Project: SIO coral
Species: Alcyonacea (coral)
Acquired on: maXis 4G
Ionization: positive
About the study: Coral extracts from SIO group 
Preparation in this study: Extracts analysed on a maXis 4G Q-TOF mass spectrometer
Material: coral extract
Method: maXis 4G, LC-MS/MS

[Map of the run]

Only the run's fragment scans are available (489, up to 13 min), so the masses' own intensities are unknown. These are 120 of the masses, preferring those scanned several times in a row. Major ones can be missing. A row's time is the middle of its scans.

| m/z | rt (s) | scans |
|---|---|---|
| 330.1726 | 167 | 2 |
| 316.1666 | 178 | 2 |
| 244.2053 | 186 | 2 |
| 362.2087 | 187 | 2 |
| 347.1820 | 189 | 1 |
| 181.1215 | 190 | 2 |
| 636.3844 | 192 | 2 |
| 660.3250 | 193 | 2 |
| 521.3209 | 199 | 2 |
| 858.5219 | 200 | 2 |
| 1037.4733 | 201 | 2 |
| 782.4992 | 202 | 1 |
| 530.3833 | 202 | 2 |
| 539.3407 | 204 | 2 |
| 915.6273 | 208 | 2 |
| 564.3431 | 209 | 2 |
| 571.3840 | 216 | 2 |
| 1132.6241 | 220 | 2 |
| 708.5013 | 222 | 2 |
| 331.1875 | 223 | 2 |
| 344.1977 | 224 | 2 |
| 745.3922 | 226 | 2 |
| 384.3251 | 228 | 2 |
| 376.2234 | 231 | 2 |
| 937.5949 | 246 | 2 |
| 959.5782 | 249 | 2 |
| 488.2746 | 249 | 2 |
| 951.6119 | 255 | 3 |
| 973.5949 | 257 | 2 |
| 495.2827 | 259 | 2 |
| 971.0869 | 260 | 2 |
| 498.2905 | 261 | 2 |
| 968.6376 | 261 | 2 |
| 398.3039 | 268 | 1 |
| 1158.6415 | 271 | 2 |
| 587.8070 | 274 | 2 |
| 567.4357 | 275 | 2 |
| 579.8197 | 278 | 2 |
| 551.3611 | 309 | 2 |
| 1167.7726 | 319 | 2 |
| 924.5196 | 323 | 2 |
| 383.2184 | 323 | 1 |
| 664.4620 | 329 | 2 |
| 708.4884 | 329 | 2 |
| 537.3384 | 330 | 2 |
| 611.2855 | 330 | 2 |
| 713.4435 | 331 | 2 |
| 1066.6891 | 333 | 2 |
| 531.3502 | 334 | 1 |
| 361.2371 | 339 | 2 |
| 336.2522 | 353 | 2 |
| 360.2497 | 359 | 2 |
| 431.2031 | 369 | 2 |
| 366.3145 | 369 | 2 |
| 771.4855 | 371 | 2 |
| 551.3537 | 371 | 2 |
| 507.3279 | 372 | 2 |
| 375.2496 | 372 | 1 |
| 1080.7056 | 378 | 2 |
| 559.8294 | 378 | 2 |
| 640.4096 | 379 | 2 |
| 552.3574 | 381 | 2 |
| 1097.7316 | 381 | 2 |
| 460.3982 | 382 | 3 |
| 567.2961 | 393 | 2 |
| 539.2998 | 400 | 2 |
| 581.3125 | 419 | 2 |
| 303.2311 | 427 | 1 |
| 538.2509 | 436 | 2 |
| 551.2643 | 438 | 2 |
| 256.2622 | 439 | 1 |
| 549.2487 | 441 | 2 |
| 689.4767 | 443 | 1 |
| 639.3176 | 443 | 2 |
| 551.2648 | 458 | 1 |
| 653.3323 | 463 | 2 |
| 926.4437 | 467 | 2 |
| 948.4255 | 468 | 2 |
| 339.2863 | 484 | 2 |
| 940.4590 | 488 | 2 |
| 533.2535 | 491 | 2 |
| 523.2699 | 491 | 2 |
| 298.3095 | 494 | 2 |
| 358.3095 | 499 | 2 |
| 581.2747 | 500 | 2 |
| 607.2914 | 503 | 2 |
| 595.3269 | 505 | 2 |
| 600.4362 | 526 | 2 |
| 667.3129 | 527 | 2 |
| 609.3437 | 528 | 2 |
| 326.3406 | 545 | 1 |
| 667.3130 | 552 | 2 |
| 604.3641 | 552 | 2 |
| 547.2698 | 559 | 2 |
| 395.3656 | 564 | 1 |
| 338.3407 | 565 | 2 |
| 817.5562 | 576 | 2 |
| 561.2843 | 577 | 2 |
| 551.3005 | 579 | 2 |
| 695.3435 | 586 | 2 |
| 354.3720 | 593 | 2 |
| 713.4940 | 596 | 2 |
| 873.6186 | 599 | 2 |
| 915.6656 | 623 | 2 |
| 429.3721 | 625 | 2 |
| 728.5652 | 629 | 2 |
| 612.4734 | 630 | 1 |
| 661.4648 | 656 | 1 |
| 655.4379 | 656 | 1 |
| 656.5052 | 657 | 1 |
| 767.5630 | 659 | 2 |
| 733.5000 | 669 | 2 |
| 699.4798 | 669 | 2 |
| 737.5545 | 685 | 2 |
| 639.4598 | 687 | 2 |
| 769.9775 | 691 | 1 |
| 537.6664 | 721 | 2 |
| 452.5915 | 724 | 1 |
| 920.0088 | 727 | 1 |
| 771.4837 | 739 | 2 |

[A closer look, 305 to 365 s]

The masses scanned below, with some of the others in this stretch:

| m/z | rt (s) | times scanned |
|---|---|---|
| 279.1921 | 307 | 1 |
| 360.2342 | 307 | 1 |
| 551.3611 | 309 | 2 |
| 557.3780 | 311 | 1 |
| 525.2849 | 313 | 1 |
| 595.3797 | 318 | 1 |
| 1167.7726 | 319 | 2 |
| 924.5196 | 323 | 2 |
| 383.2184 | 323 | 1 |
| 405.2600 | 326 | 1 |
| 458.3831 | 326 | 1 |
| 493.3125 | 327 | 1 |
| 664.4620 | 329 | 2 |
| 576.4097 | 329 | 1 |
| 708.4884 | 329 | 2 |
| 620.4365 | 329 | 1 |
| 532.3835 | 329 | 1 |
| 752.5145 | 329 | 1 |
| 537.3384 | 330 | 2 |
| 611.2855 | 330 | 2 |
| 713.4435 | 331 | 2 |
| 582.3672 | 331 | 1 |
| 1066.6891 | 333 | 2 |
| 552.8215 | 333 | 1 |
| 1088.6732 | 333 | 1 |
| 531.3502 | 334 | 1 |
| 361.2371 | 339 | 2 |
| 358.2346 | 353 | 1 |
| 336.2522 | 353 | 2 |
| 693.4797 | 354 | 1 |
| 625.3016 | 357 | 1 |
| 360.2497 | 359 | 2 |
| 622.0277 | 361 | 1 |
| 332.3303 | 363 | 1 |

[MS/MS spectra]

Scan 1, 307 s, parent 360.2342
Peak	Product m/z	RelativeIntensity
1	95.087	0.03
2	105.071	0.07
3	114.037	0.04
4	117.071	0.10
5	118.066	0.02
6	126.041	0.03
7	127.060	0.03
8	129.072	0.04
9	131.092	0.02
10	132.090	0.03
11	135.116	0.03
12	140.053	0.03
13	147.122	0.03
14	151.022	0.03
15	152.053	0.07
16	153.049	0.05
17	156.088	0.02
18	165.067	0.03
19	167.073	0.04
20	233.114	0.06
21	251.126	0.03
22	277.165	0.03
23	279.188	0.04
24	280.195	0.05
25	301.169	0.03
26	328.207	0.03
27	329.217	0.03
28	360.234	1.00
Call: Ion formula probably C22H34NOS+.

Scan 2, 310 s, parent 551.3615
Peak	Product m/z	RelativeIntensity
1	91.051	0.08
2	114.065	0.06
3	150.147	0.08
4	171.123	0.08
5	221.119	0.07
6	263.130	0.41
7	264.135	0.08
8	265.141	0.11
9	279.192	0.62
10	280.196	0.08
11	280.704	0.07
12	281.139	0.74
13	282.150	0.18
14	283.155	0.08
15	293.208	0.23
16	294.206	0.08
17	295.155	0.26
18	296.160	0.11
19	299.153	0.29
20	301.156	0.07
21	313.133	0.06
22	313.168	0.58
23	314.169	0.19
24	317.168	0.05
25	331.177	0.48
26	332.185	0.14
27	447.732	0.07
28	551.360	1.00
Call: Fragments with one fitting formula: 171.123 C7H15N4O+, 114.065 C4H8N3O+.

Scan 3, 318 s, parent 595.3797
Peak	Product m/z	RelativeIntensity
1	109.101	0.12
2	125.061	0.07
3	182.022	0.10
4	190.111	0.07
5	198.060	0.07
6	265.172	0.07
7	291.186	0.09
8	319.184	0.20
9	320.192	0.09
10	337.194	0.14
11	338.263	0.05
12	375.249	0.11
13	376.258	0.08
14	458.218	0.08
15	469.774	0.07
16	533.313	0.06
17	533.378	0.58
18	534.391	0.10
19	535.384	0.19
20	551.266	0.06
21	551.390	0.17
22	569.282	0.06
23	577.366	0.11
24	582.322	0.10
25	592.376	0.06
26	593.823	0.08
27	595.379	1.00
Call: Neutral losses: H2O to 577.366, CO2 to 551.390. Fragments with one fitting formula: 109.101 C8H13+.

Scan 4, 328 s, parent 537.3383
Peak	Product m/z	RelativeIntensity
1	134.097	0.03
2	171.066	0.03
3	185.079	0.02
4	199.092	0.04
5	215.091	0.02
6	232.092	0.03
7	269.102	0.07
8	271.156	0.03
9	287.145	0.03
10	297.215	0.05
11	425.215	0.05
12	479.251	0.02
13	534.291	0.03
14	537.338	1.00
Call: Ion formula probably C28H50NaO8+. A better scan would help confirm this.

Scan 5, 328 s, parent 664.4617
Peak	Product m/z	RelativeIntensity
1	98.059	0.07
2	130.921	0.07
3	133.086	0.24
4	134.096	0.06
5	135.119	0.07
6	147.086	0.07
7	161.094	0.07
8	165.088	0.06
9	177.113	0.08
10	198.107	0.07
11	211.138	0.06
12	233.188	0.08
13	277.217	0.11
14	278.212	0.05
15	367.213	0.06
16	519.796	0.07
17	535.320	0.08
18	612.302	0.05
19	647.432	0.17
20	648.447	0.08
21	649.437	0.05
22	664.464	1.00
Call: The ion is C34H66NO11+. A better scan would help confirm this.

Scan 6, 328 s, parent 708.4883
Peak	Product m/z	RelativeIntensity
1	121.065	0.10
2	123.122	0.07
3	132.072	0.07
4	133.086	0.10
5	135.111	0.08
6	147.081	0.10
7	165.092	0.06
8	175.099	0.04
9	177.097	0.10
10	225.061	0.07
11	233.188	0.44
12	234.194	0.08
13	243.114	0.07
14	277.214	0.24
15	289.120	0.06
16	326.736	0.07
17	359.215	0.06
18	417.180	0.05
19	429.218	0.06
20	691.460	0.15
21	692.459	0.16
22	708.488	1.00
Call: Ion formula probably C36H70NO12+.
Structure candidates for C36H66O12 [M+NH4]+, most likely first:
  24% Octoxynol-11, CC(C)(C)CC(C)(C)c1ccc(OCCOCCOCCOCCOCCOCCOCCOCCOCCOCCOCCO)cc1
  4% CCCCCCCCc1ccc(OCCOCCOCCOCCOCCOCCOCCOCCOCCOCCOCCO)cc1
  72% something else
Peak assignments:
  133.086: C6H13O3+
  147.081: C10H11O+
  225.061: C10H11NO5+•
  233.188: C16H25O+
  277.214: C18H29O2+
  289.120: C20H17O2+
  691.460: C36H67O12+
  692.459: C35H66NO12+
  708.488: precursor

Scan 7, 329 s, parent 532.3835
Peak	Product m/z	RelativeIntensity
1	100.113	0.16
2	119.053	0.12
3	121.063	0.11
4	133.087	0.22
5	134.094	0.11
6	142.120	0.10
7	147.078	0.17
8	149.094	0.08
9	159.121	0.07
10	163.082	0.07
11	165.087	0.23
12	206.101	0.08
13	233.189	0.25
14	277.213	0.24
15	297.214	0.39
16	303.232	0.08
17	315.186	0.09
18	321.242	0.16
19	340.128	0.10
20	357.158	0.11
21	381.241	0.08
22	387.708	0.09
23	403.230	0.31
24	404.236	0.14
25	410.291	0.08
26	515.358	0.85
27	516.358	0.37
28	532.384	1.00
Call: Ion formula probably C28H54NO8+. This ion alone may not settle the call.

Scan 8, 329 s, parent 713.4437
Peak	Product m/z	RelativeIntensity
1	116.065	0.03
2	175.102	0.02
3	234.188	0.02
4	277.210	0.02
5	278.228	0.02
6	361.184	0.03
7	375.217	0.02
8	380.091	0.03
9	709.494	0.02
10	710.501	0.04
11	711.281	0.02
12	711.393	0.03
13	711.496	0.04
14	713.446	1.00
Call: Ion formula probably C36H66NaO12+. This ion alone may not settle the call.

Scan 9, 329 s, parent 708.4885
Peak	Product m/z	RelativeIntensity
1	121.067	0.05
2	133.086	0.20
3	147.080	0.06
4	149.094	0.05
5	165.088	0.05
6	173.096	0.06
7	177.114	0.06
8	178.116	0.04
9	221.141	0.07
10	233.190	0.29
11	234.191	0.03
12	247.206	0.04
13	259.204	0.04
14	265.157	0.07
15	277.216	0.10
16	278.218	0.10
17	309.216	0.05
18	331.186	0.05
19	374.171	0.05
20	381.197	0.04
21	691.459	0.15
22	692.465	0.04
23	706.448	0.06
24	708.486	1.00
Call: The ion is C36H70NO12+.
Peak assignments:
  133.086: C6H13O3+
  147.080: C10H11O+
  173.096: C12H13O+
  177.114: C11H15NO+•
  221.141: C13H19NO2+•
  233.190: C16H25O+
  247.206: C17H27O+
  259.204: C18H27O+
  265.157: C19H21O+
  277.216: C18H29O2+
  374.171: C21H26O6+•
  691.459: C36H67O12+
  708.486: precursor

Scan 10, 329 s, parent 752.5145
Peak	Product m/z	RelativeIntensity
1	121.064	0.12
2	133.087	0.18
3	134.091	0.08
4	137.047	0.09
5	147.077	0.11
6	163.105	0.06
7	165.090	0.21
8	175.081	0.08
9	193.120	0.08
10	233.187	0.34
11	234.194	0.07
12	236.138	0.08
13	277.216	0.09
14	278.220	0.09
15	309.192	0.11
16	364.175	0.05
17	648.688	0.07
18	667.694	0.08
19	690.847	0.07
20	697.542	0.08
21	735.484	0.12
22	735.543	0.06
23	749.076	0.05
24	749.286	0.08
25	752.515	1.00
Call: Ion formula probably C38H74NO13+.

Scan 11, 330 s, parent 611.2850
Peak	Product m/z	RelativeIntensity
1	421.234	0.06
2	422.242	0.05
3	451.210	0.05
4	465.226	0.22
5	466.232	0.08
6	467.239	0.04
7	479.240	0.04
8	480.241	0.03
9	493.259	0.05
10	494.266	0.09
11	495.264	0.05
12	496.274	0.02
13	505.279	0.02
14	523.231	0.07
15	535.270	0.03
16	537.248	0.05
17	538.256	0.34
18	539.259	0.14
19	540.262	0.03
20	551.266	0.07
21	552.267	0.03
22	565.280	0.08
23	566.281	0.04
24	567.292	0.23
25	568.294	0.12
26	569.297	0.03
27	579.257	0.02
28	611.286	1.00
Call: Ion C35H39N4O6+, likely [M+H]+ of C35H38N4O6; structure open. Class: Tetrapyrroles and derivatives.
Peak assignments:
  422.242: C25H32N3O3+
  480.241: C34H30N3+
  495.264: C32H35N2O3+
  523.231: C31H31N4O4+
  535.270: C33H35N4O3+
  537.248: C32H33N4O4+
  538.256: C34H36NO5+
  551.266: C33H35N4O4+
  565.280: C34H37N4O4+
  567.292: C34H39N4O4+
  579.257: C34H35N4O5+
  611.286: precursor

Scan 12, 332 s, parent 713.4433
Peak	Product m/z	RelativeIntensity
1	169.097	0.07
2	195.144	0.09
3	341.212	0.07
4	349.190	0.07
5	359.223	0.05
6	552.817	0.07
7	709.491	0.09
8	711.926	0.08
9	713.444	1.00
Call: Ion formula probably C36H66NaO12+. This ion alone may not settle the call.

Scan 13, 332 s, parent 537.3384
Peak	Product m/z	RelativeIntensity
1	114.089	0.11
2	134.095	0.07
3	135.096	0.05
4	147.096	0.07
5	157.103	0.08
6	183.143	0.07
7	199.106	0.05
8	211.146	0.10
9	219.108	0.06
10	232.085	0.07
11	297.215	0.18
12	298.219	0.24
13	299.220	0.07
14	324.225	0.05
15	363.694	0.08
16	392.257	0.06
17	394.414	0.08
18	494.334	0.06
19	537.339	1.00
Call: Ion formula probably C28H50NaO8+. A better scan would help confirm this.

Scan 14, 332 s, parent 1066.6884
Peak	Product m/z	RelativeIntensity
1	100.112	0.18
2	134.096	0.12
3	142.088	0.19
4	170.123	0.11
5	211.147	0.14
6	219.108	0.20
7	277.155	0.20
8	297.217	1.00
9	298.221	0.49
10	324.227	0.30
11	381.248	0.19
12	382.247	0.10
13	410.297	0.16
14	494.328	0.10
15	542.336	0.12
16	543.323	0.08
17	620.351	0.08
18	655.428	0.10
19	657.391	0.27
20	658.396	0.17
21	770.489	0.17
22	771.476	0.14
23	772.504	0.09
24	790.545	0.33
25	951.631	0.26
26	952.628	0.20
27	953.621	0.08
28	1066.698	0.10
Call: Fragments with one fitting formula: 134.096 C9H12N+, 100.112 C6H14N+.

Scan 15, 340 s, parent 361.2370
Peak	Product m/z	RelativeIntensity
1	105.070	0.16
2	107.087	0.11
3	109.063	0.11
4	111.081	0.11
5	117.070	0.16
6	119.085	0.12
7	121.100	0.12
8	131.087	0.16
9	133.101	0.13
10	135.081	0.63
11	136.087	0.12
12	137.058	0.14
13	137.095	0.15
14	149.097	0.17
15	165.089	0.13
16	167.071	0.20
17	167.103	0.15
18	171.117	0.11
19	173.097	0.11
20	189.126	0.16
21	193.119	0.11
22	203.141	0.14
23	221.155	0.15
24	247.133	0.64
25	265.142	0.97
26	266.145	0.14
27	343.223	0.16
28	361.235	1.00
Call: The ion is C22H33O4+.
Peak assignments:
  105.070: C8H9+
  111.081: C7H11O+
  117.070: C9H9+
  119.085: C9H11+
  133.101: C10H13+
  135.081: C9H11O+
  136.087: C9H12O+•
  137.095: C9H13O+
  167.071: C9H11O3+
  171.117: C13H15+
  247.133: C15H19O3+
  265.142: C15H21O4+
  361.235: precursor

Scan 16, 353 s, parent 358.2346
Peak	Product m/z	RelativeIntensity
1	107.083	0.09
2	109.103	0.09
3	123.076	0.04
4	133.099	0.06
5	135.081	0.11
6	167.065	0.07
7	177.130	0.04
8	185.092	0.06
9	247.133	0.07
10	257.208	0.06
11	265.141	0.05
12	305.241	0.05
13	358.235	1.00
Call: The ion is C20H33NNaO3+. This ion alone may not settle the call.

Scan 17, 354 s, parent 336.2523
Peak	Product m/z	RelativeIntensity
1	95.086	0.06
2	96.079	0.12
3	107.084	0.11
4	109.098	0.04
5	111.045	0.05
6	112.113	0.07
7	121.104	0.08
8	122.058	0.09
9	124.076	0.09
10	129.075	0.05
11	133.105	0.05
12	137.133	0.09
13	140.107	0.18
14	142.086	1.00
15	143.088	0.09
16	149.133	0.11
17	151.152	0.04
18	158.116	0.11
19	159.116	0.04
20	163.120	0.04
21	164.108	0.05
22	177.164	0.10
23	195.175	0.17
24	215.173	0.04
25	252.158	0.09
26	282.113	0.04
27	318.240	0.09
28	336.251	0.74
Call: The ion is C20H34NO3+.
Peak assignments:
  95.086: C7H11+
  124.076: C7H10NO+
  137.133: C10H17+
  140.107: C8H14NO+
  142.086: C7H12NO2+
  158.116: C8H16NO2+
  159.116: C12H15+
  177.164: C13H21+
  252.158: C14H22NO3+
  318.240: C20H32NO2+
  336.251: precursor

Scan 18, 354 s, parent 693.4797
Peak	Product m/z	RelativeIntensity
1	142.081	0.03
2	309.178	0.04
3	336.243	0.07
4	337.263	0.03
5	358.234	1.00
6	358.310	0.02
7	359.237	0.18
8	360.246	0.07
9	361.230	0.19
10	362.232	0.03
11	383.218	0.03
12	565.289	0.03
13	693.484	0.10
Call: Ranked ion formulas (unconfirmed): C35H70N2O9P+, score 0.29.

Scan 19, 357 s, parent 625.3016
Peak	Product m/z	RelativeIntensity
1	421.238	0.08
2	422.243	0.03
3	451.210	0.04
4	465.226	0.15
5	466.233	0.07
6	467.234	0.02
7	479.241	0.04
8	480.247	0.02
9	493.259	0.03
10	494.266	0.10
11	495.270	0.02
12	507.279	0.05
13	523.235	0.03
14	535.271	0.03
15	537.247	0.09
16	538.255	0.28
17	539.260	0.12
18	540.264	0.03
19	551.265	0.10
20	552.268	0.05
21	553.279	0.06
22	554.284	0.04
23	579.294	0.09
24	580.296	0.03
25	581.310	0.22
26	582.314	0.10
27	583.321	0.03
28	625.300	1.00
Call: Ion C36H41N4O6+, likely [M+H]+ of C36H40N4O6; structure open. Class: Tetrapyrroles and derivatives.
Peak assignments:
  480.247: C27H34N3O5+
  493.259: C31H33N4O2+
  523.235: C31H31N4O4+
  535.271: C33H35N4O3+
  537.247: C32H33N4O4+
  538.255: C34H36NO5+
  551.265: C33H35N4O4+
  553.279: C33H37N4O4+
  579.294: C35H39N4O4+
  581.310: C35H41N4O4+
  625.300: precursor

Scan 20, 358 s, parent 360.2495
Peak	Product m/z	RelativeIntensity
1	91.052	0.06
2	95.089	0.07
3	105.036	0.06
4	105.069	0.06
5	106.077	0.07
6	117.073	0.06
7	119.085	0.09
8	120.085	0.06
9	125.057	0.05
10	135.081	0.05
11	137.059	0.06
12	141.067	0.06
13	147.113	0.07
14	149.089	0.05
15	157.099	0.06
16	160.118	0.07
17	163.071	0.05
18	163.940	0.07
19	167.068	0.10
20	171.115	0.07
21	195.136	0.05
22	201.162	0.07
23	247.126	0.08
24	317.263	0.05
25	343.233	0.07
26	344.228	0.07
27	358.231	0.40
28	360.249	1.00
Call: Fragments with one fitting formula: 135.081 C9H11O+, 119.085 C9H11+, 105.069 C8H9+.

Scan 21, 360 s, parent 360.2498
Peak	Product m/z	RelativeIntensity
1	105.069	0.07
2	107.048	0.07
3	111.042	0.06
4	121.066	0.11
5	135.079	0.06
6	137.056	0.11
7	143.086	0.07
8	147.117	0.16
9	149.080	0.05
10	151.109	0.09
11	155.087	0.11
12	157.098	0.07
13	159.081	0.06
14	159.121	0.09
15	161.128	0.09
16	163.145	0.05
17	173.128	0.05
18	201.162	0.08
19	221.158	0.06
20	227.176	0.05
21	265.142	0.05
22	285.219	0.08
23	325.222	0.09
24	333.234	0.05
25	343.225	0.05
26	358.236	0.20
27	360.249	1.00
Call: Ion formula probably C20H35NNaO3+. This ion alone may not settle the call.

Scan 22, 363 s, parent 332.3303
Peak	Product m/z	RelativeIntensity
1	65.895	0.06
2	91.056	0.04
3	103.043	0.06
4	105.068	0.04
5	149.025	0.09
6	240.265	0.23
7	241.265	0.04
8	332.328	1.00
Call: Ion formula probably C23H42N+.

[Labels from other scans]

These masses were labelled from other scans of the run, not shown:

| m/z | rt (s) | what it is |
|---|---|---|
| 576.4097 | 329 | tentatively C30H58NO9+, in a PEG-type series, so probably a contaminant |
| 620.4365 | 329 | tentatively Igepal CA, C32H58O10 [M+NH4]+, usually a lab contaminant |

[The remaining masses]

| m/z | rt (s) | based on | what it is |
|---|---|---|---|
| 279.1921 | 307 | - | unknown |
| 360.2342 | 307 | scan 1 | tentatively C22H34NOS+ |
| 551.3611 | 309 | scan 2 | unknown |
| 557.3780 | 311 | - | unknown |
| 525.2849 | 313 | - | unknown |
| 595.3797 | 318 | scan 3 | unknown |
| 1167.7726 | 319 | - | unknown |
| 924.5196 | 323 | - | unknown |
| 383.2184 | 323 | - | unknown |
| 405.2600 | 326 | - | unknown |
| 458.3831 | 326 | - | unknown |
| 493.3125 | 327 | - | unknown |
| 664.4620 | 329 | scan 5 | probably C34H66NO11+, in a PEG-type series, so probably a contaminant |
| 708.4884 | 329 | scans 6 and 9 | tentatively C36H70NO12+, in a PEG-type series, so probably a contaminant |
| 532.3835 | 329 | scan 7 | tentatively C28H54NO8+, in a PEG-type series, so probably a contaminant |
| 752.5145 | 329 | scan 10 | tentatively C38H74NO13+, in a PEG-type series, so probably a contaminant |
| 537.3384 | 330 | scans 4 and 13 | tentatively C28H50NaO8+ |
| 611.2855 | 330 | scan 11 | probably C35H38N4O6 [M+H]+ |
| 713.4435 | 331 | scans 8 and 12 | tentatively C36H66NaO12+ |
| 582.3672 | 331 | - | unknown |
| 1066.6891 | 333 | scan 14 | unknown |
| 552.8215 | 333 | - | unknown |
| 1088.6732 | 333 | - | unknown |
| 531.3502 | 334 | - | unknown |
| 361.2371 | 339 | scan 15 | C22H33O4+ |
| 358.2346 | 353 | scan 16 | probably C20H33NNaO3+ |
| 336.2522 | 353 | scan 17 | C20H34NO3+ |
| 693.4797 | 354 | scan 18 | unknown |
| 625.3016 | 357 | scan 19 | probably C36H40N4O6 [M+H]+ |
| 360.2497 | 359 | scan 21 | tentatively C20H35NNaO3+ |
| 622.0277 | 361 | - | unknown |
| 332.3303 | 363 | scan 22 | tentatively C23H42N+ |